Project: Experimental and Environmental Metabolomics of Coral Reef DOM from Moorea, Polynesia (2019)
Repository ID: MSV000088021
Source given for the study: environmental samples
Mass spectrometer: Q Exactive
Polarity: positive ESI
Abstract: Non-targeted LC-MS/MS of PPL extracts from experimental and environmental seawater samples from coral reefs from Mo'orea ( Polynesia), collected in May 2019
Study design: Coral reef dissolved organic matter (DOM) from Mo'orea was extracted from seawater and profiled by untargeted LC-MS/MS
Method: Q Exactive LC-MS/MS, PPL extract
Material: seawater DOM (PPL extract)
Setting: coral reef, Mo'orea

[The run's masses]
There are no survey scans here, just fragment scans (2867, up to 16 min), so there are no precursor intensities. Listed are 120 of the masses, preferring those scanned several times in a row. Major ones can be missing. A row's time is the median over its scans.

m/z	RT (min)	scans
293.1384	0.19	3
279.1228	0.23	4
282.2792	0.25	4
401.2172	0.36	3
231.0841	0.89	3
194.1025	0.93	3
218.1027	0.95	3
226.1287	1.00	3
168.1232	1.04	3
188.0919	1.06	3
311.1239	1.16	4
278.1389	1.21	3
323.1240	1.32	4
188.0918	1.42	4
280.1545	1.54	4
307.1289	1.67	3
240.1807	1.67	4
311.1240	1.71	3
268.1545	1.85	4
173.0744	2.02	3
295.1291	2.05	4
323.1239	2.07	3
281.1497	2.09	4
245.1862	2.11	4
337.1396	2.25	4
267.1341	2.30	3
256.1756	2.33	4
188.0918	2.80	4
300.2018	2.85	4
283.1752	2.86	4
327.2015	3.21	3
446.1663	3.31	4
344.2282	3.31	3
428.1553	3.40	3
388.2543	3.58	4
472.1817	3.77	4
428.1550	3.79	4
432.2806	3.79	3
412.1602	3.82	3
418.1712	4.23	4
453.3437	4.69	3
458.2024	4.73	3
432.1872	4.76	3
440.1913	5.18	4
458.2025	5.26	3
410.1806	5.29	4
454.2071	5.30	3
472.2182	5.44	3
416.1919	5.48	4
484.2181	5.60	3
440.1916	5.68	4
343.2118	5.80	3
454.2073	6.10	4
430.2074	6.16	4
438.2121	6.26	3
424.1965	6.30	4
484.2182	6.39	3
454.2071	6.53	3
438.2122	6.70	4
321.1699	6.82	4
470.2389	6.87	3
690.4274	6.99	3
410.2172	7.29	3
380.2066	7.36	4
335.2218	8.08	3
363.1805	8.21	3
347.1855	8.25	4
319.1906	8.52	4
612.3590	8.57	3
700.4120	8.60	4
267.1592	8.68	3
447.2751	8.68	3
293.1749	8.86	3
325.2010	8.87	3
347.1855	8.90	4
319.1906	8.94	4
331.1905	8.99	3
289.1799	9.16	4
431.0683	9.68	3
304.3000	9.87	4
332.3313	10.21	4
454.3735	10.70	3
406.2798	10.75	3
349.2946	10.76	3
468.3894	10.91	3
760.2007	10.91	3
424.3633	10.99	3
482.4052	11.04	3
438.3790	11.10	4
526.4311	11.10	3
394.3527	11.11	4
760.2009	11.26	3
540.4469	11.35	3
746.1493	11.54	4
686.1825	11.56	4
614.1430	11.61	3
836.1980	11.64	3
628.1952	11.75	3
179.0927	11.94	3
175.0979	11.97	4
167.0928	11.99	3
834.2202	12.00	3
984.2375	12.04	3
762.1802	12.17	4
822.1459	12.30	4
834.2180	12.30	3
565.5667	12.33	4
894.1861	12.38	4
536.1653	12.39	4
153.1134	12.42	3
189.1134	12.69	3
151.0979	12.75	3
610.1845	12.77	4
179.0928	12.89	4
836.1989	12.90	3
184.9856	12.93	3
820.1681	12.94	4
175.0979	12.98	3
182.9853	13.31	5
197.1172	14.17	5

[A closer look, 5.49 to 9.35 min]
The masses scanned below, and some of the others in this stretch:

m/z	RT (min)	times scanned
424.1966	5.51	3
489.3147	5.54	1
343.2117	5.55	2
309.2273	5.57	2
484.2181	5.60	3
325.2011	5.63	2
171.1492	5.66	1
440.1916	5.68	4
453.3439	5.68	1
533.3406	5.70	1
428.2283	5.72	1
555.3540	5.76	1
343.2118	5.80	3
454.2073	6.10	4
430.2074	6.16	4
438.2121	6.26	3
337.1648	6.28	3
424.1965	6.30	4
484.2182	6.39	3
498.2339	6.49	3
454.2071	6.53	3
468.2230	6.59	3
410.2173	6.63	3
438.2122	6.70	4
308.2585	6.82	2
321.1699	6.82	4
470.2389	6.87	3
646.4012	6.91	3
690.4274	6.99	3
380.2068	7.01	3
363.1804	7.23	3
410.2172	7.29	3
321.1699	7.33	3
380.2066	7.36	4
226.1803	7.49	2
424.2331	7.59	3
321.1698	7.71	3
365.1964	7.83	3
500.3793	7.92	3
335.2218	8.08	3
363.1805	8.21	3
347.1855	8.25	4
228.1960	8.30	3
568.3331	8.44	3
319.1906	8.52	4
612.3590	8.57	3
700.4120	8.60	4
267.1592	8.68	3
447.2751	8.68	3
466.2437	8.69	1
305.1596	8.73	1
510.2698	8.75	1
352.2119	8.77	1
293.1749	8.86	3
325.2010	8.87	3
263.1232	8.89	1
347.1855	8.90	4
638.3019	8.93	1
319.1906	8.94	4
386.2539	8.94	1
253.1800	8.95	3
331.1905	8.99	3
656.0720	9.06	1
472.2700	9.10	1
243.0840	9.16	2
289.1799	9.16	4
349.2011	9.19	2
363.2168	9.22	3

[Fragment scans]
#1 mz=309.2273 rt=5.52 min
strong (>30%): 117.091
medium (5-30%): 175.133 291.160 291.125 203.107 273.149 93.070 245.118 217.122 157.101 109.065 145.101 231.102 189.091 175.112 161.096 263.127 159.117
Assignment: Tentative composition C15H33O6+. Estimated probability 0.80.
Fragment ions:
m/z 93.070 C7H9+
m/z 109.065 C7H9O+
m/z 117.091 C6H13O2+
m/z 145.101 C11H13+
m/z 157.101 C12H13+
m/z 159.117 C12H15+
m/z 161.096 C11H13O+
m/z 175.133 C9H19O3+
Chance of each structure for C15H32O6 [M+H]+:
20% PPG (5), CC(O)COC(C)COC(C)COC(C)COC(C)CO
4% CC(O)COC(C)COCC(C)OCC(C)OCC(C)O
4% CC(O)COCC(C)OC(C)COCC(C)OC(C)CO
72% none of these

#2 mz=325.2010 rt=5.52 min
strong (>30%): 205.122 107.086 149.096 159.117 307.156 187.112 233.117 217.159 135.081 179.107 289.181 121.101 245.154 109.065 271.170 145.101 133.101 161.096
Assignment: Ion C18H29O5+, likely [M+H]+ of C18H28O5; structure open. Estimated probability 0.84.
Fragment ions:
m/z 107.086 C8H11+
m/z 109.065 C7H9O+
m/z 121.101 C9H13+
m/z 133.101 C10H13+
m/z 135.081 C9H11O+
m/z 145.101 C11H13+
m/z 149.096 C10H13O+
m/z 159.117 C12H15+
m/z 161.096 C11H13O+
m/z 179.107 C11H15O2+
m/z 205.122 C13H17O2+
m/z 217.159 C15H21O+
m/z 245.154 C16H21O2+
m/z 271.170 C18H23O2+

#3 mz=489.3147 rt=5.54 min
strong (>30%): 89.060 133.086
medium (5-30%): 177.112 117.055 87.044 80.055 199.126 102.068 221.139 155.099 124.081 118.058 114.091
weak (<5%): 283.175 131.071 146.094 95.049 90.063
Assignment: By mass alone: 133.086 C6H13O3+, 117.055 C5H9O3+, 114.091 C6H12NO+, 89.060 C4H9O2+, 87.044 C4H7O2+. No confident formula. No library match.

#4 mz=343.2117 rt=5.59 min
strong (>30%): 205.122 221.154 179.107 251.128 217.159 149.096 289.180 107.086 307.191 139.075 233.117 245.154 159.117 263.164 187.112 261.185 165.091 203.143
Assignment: Ion C18H31O6+, likely [M+H]+ of C18H30O6; structure open. Estimated probability 0.91.
Fragment ions:
m/z 107.086 C8H11+
m/z 139.075 C8H11O2+
m/z 149.096 C10H13O+
m/z 159.117 C12H15+
m/z 165.091 C10H13O2+
m/z 179.107 C11H15O2+
m/z 187.112 C13H15O+
m/z 217.159 C15H21O+
m/z 221.154 C14H21O2+
m/z 245.154 C16H21O2+
m/z 261.185 C17H25O2+
m/z 263.164 C16H23O3+
m/z 289.180 C18H25O3+
m/z 307.191 C18H27O4+

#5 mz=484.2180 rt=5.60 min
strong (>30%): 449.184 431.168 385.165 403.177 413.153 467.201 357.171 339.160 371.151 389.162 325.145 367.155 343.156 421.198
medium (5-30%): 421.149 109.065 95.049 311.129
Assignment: Ion C23H34NO10+, likely [M+NH4]+ of C23H30O10; structure open.

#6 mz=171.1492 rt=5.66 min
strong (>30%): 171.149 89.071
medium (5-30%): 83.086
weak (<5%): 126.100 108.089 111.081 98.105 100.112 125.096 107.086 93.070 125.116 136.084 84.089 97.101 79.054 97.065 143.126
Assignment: Ion C9H19N2O+, likely [M+H]+ of C9H18N2O; structure open. Estimated probability 0.87.
Fragment ions:
m/z 83.086 C6H11+
m/z 89.071 C3H9N2O+
m/z 100.112 C6H14N+
m/z 111.081 C7H11O+
m/z 171.149 C9H19N2O+ precursor
Chance of each structure for C9H18N2O [M+H]+:
24% 3-Cyclohexyl-1,1-dimethylurea, CN(C)C(=O)NC1CCCCC1
5% 1-Cyclohexyl-3-ethylurea, CCNC(=O)NC1CCCCC1
71% none of these

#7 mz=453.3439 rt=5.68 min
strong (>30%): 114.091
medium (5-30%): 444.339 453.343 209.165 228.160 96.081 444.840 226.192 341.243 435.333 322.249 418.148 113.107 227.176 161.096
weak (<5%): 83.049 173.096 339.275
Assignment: Tentatively O=C1CCCCCNC(=O)CCCCCNC(=O)CCCCCNC(=O)CCCCCN1 (C24H44N4O4, [M+H]+). Estimated probability 0.52.
Fragment ions:
m/z 83.049 C5H7O+
m/z 96.081 C6H10N+
m/z 113.107 C6H13N2+
m/z 114.091 C6H12NO+
m/z 161.096 C11H13O+
m/z 173.096 C12H13O+
m/z 209.165 C12H21N2O+
m/z 226.192 C12H24N3O+
m/z 227.176 C12H23N2O2+
m/z 228.160 C12H22NO3+
m/z 322.249 C18H32N3O2+
m/z 341.243 C18H33N2O4+
m/z 435.333 C24H43N4O3+
m/z 453.343 C24H45N4O4+ precursor
Chance of each structure for C24H44N4O4 [M+H]+:
52% O=C1CCCCCNC(=O)CCCCCNC(=O)CCCCCNC(=O)CCCCCN1
48% none of these

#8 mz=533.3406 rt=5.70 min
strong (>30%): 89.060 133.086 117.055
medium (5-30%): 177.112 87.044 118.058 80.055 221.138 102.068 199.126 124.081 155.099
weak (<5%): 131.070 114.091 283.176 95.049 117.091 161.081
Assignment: By mass alone: 133.086 C6H13O3+, 117.055 C5H9O3+, 89.060 C4H9O2+, 87.044 C4H7O2+. No confident formula. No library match.

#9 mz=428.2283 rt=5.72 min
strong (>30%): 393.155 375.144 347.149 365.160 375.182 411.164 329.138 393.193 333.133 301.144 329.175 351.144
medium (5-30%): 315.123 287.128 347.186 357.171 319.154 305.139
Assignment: Ion C21H34NO8+, likely [M+NH4]+ of C21H30O8; structure open. Estimated probability 0.94.
Fragment ions:
m/z 301.144 C18H21O4+
m/z 315.123 C18H19O5+
m/z 319.154 C18H23O5+
m/z 329.138 C19H21O5+
m/z 329.175 C20H25O4+
m/z 333.133 C18H21O6+
m/z 347.149 C19H23O6+
m/z 347.186 C20H27O5+
m/z 351.144 C18H23O7+
m/z 357.171 C21H25O5+
m/z 365.160 C19H25O7+
m/z 375.182 C21H27O6+

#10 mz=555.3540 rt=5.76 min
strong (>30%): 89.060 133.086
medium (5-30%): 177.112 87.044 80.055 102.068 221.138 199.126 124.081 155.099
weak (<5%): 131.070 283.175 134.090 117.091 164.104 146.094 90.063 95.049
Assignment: By mass alone: 133.086 C6H13O3+, 89.060 C4H9O2+, 87.044 C4H7O2+. Candidate ion formulas, none certain: C30H51O9+ 0.11. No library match.

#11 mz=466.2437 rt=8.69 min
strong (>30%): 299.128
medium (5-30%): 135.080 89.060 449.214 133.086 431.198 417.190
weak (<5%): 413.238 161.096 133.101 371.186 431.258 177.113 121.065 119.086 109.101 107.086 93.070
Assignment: Ion C24H36NO8+, likely [M+NH4]+ of C24H32O8; structure open. Some main peaks are unassigned, so the spectrum may be mixed.

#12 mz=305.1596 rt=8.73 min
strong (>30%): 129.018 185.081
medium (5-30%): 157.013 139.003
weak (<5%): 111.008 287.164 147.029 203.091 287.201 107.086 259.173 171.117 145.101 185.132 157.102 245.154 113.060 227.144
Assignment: Tentatively 1,3-Dibutyl citrate, CCCCOC(=O)CC(O)(CC(=O)OCCCC)C(=O)O or a related isomer (C14H24O7, [M+H]+). Estimated probability 0.51.
Fragment ions:
m/z 129.018 C5H5O4+
m/z 157.013 C6H5O5+
m/z 185.081 C9H13O4+

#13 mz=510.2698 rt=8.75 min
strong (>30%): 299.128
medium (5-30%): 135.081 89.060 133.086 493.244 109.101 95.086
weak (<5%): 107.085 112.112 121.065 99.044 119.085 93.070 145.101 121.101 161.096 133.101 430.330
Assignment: Tentative composition C26H40NO9+. This scan alone may not settle the call. Some main peaks are unassigned, so the spectrum may be mixed.

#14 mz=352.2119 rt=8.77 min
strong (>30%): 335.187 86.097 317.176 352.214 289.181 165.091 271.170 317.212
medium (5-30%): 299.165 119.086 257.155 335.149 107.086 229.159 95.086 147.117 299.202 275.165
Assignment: Precursor loses NH3 to 335.187, H2O + NH3 to 317.176. Candidate ion formulas, none certain: C19H30NO5+ 0.80. Under C19H30NO5+: peaks explained: 335.187 C19H27O5+, 317.176 C19H25O4+, 299.165 C19H23O3+, 275.165 C17H23O3+, 271.170 C18H23O2+, 257.155 C17H21O2+, 229.159 C16H21O+, 165.091 C10H13O2+, 147.117 C11H15+, 119.086 C9H11+, 107.086 C8H11+, 95.086 C7H11+. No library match.

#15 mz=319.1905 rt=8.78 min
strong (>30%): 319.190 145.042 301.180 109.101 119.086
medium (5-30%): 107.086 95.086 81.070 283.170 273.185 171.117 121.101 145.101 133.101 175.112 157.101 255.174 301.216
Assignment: Composition C19H27O4+; not identified further. Estimated probability 0.99.
Fragment ions:
m/z 81.070 C6H9+
m/z 95.086 C7H11+
m/z 107.086 C8H11+
m/z 109.101 C8H13+
m/z 119.086 C9H11+
m/z 121.101 C9H13+
m/z 133.101 C10H13+
m/z 145.101 C11H13+
m/z 157.101 C12H13+
m/z 171.117 C13H15+
m/z 175.112 C12H15O+
m/z 255.174 C18H23O+
m/z 273.185 C18H25O2+
m/z 283.170 C19H23O2+
m/z 301.180 C19H25O3+
m/z 319.190 C19H27O4+ precursor

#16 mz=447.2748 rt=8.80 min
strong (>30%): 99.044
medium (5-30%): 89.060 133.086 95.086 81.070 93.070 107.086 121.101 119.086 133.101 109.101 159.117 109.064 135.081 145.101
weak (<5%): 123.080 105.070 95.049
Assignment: Candidate ion formulas, none certain: C26H39O6+ 0.70. Under C26H39O6+: fragment formulas: 159.117 C12H15+, 145.101 C11H13+, 135.081 C9H11O+, 133.101 C10H13+, 123.080 C8H11O+, 121.101 C9H13+, 119.086 C9H11+, 109.101 C8H13+, 109.064 C7H9O+, 107.086 C8H11+, 105.070 C8H9+, 99.044 C5H7O2+, 95.086 C7H11+, 95.049 C6H7O+, 93.070 C7H9+, 81.070 C6H9+. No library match.

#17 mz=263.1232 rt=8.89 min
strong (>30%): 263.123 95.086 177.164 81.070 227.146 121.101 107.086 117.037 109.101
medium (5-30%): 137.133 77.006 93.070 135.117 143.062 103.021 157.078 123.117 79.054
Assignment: Tentative composition C13H24ClOS+. Estimated probability 0.53.
Fragment ions:
m/z 77.006 C2H5OS+
m/z 79.054 C6H7+
m/z 81.070 C6H9+
m/z 93.070 C7H9+
m/z 95.086 C7H11+
m/z 103.021 C4H7OS+
m/z 107.086 C8H11+
m/z 109.101 C8H13+
m/z 117.037 C5H9OS+
m/z 121.101 C9H13+
m/z 123.117 C9H15+
m/z 135.117 C10H15+
m/z 137.133 C10H17+
m/z 143.062 C8H12Cl+
m/z 157.078 C9H14Cl+
m/z 177.164 C13H21+
m/z 227.146 C13H23OS+
m/z 263.123 C13H24ClOS+ precursor

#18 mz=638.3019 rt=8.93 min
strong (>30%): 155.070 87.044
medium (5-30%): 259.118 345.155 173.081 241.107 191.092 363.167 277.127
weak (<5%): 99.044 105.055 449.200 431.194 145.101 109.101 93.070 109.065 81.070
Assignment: [M+NH4]+ of C28H44O15, probably CC(O)CC(=O)OC(C)CC(=O)OC(C)CC(=O)OC(C)CC(=O)OC(C)CC(=O)OC(C)CC(=O)OC(C)CC(=O)O. Estimated probability 0.74. Class: Carboxylic acids and derivatives.
Fragment ions:
m/z 87.044 C4H7O2+
m/z 99.044 C5H7O2+
m/z 155.070 C8H11O3+
m/z 173.081 C8H13O4+
m/z 191.092 C8H15O5+
m/z 241.107 C12H17O5+
m/z 259.118 C12H19O6+
m/z 345.155 C16H25O8+
Chance of each structure for C28H44O15 [M+NH4]+:
74% CC(O)CC(=O)OC(C)CC(=O)OC(C)CC(=O)OC(C)CC(=O)OC(C)CC(=O)OC(C)CC(=O)OC(C)CC(=O)O
26% none of these

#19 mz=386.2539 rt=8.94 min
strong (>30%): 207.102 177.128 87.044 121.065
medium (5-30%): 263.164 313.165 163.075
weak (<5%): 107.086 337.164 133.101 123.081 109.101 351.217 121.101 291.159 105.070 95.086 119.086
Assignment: [M+NH4]+ of C20H32O6, probably Cc1cc(CCC(=O)OCCOCCOCCO)cc(C(C)(C)C)c1O. Estimated probability 0.78.
Fragment ions:
m/z 87.044 C4H7O2+
m/z 107.086 C8H11+
m/z 121.065 C8H9O+
m/z 133.101 C10H13+
m/z 163.075 C10H11O2+
m/z 177.128 C12H17O+ (piece *Cc1cc(C)c(O)c(C(C)(C)C)c1)
m/z 207.102 C12H15O3+
m/z 313.165 C16H25O6+ (piece *c1cc(CCC(=O)OCCOCCOCCO)cc(C)c1O)
Chance of each structure for C20H32O6 [M+NH4]+:
78% Cc1cc(CCC(=O)OCCOCCOCCO)cc(C(C)(C)C)c1O
22% none of these

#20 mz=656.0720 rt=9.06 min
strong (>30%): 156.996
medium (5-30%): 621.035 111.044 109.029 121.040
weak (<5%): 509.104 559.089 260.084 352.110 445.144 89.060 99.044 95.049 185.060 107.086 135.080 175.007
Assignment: Precursor loses H2O + NH3 to 621.035. By mass alone: 111.044 C6H7O2+, 109.029 C6H5O2+. No confident formula. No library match.

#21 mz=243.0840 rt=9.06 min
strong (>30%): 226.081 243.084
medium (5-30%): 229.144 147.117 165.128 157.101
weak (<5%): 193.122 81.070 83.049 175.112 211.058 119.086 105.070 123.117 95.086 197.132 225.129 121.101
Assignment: Ion C15H15OS+, likely [M+H]+ of C15H14OS; structure open. This scan alone may not settle the call. Estimated probability 0.84.
Fragment ions:
m/z 81.070 C6H9+
m/z 83.049 C5H7O+
m/z 157.101 C12H13+
m/z 226.081 C15H14S+•
m/z 243.084 C15H15OS+ precursor
Chance of each structure for C15H14OS [M+H]+:
8% 9,9-dimethylthioxanthene 10-oxide, CC1(C)c2ccccc2S(=O)c2ccccc21
6% 2,7-dimethyl-9H-thioxanthene 10-oxide, Cc1ccc2c(c1)Cc1cc(C)ccc1S2=O
3% 2-ethyl-8-methyldibenzothiophene 5-oxide, CCc1ccc2c(c1)-c1cc(C)ccc1S2=O
3% 1,2-dimethyl-9H-thioxanthene 10-oxide, Cc1ccc2c(c1C)Cc1ccccc1S2=O
80% none of these

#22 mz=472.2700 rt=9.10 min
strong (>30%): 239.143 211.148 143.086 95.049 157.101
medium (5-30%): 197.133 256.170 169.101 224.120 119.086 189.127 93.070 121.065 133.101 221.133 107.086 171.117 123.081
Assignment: Tentative composition C27H38NO6+. Estimated probability 0.56.
Fragment ions:
m/z 93.070 C7H9+
m/z 95.049 C6H7O+
m/z 107.086 C8H11+
m/z 119.086 C9H11+
m/z 121.065 C8H9O+
m/z 123.081 C8H11O+
m/z 133.101 C10H13+
m/z 143.086 C11H11+
m/z 157.101 C12H13+
m/z 169.101 C13H13+
m/z 171.117 C13H15+
m/z 189.127 C13H17O+
m/z 197.133 C15H17+
m/z 211.148 C16H19+
m/z 221.133 C17H17+
m/z 224.120 C16H16O+•
m/z 239.143 C17H19O+
m/z 256.170 C17H22NO+

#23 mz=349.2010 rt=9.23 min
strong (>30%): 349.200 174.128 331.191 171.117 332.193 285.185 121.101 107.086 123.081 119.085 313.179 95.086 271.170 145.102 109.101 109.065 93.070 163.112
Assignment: Ion C20H29O5+, likely [M+H]+ of C20H28O5; structure open. Estimated probability 0.92.
Fragment ions:
m/z 93.070 C7H9+
m/z 95.086 C7H11+
m/z 107.086 C8H11+
m/z 109.065 C7H9O+
m/z 109.101 C8H13+
m/z 119.085 C9H11+
m/z 121.101 C9H13+
m/z 123.081 C8H11O+
m/z 145.102 C11H13+
m/z 163.112 C11H15O+
m/z 171.117 C13H15+
m/z 271.170 C18H23O2+
m/z 285.185 C19H25O2+
m/z 313.179 C20H25O3+
m/z 331.191 C20H27O4+
m/z 349.200 C20H29O5+ precursor

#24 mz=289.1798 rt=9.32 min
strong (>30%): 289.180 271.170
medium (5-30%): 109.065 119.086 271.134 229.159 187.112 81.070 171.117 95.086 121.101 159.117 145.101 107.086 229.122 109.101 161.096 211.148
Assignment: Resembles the [M+H]+ spectrum of 3,8,12,16-tetramethyl-7,18-dioxatricyclo[13.3.0.06,8]octadeca-2,11,15-trien-17-one (CC1=CCCC2(C)OC2CCC(C)=CC2OC(=O)C(C)=C2CC1, m/z 317.2111); the precursor differs by -C2H4. Formula C18H24O3, [M+H]+. The scaffold is a hypothesis.
Fragment ions:
m/z 81.070 C6H9+
m/z 95.086 C7H11+
m/z 107.086 C8H11+
m/z 109.101 C8H13+
m/z 119.086 C9H11+
m/z 121.101 C9H13+
m/z 145.101 C11H13+
m/z 159.117 C12H15+
m/z 161.096 C11H13O+
m/z 171.117 C13H15+
m/z 211.148 C16H19+
m/z 229.159 C16H21O+
m/z 271.170 C18H23O2+
m/z 289.180 C18H25O3+ precursor

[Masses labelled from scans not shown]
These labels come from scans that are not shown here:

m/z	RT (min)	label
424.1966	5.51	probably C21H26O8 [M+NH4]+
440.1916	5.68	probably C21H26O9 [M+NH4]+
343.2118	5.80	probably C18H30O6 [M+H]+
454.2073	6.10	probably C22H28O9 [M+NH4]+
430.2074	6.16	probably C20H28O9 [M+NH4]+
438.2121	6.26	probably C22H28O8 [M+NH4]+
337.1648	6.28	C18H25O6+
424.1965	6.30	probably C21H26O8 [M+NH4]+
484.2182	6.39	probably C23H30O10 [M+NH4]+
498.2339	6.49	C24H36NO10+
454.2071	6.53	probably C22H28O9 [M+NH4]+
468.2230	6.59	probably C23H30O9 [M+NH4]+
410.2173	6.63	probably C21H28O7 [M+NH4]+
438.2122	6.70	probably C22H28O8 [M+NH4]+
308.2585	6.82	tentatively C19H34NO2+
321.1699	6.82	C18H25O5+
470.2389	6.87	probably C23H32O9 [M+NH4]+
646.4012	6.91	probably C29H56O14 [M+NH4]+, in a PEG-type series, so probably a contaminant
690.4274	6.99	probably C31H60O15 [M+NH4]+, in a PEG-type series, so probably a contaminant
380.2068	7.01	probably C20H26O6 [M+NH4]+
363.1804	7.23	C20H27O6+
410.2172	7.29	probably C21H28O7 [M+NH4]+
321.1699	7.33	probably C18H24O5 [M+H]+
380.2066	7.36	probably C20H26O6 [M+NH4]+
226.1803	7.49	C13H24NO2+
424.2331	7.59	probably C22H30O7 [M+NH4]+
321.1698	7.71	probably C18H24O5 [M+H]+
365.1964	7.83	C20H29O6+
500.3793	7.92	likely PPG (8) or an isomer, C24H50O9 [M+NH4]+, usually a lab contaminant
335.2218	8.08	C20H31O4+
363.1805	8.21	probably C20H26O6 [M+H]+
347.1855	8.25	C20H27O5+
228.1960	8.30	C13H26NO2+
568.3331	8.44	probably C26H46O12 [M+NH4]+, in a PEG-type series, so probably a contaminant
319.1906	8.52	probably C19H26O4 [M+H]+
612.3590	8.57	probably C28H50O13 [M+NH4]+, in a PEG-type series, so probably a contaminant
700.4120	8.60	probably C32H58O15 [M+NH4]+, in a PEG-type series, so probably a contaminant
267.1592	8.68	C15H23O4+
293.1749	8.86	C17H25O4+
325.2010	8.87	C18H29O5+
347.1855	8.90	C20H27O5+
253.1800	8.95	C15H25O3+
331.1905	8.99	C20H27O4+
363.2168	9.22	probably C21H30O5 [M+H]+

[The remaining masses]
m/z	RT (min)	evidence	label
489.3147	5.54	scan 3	unknown
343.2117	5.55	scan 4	probably C18H30O6 [M+H]+
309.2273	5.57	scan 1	tentatively C15H33O6+
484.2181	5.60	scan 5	probably C23H30O10 [M+NH4]+
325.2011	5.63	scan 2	probably C18H28O5 [M+H]+
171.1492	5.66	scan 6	probably C9H18N2O [M+H]+
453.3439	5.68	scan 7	tentatively O=C1CCCCCNC(=O)CCCCCNC(=O)CCCCCNC(=O)CCCCCN1, C24H44N4O4 [M+H]+, usually a lab contaminant
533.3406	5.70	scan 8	unknown
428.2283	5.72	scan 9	probably C21H30O8 [M+NH4]+
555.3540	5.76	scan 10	unknown
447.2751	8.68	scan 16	unknown
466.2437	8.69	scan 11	probably C24H32O8 [M+NH4]+ (the spectrum may be mixed)
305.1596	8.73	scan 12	tentatively 1,3-Dibutyl citrate or an isomer, C14H24O7 [M+H]+, usually a lab contaminant
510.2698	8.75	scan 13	tentatively C26H40NO9+ (the spectrum may be mixed)
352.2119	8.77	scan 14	unknown
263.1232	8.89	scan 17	tentatively C13H24ClOS+
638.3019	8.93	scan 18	likely CC(O)CC(=O)OC(C)CC(=O)OC(C)CC(=O)OC(C)CC(=O)OC(C)CC(=O)OC(C)CC(=O)OC(C)CC(=O)O, C28H44O15 [M+NH4]+, usually a lab contaminant
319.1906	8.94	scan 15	C19H27O4+
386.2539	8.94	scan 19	likely Cc1cc(CCC(=O)OCCOCCOCCO)cc(C(C)(C)C)c1O, C20H32O6 [M+NH4]+, usually a lab contaminant
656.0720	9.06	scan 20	unknown
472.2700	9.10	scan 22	tentatively C27H38NO6+
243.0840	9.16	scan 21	probably C15H14OS [M+H]+
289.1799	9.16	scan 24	probably C18H24O3 [M+H]+
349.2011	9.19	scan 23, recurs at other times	probably C20H28O5 [M+H]+ (perhaps background, or a peak's tail)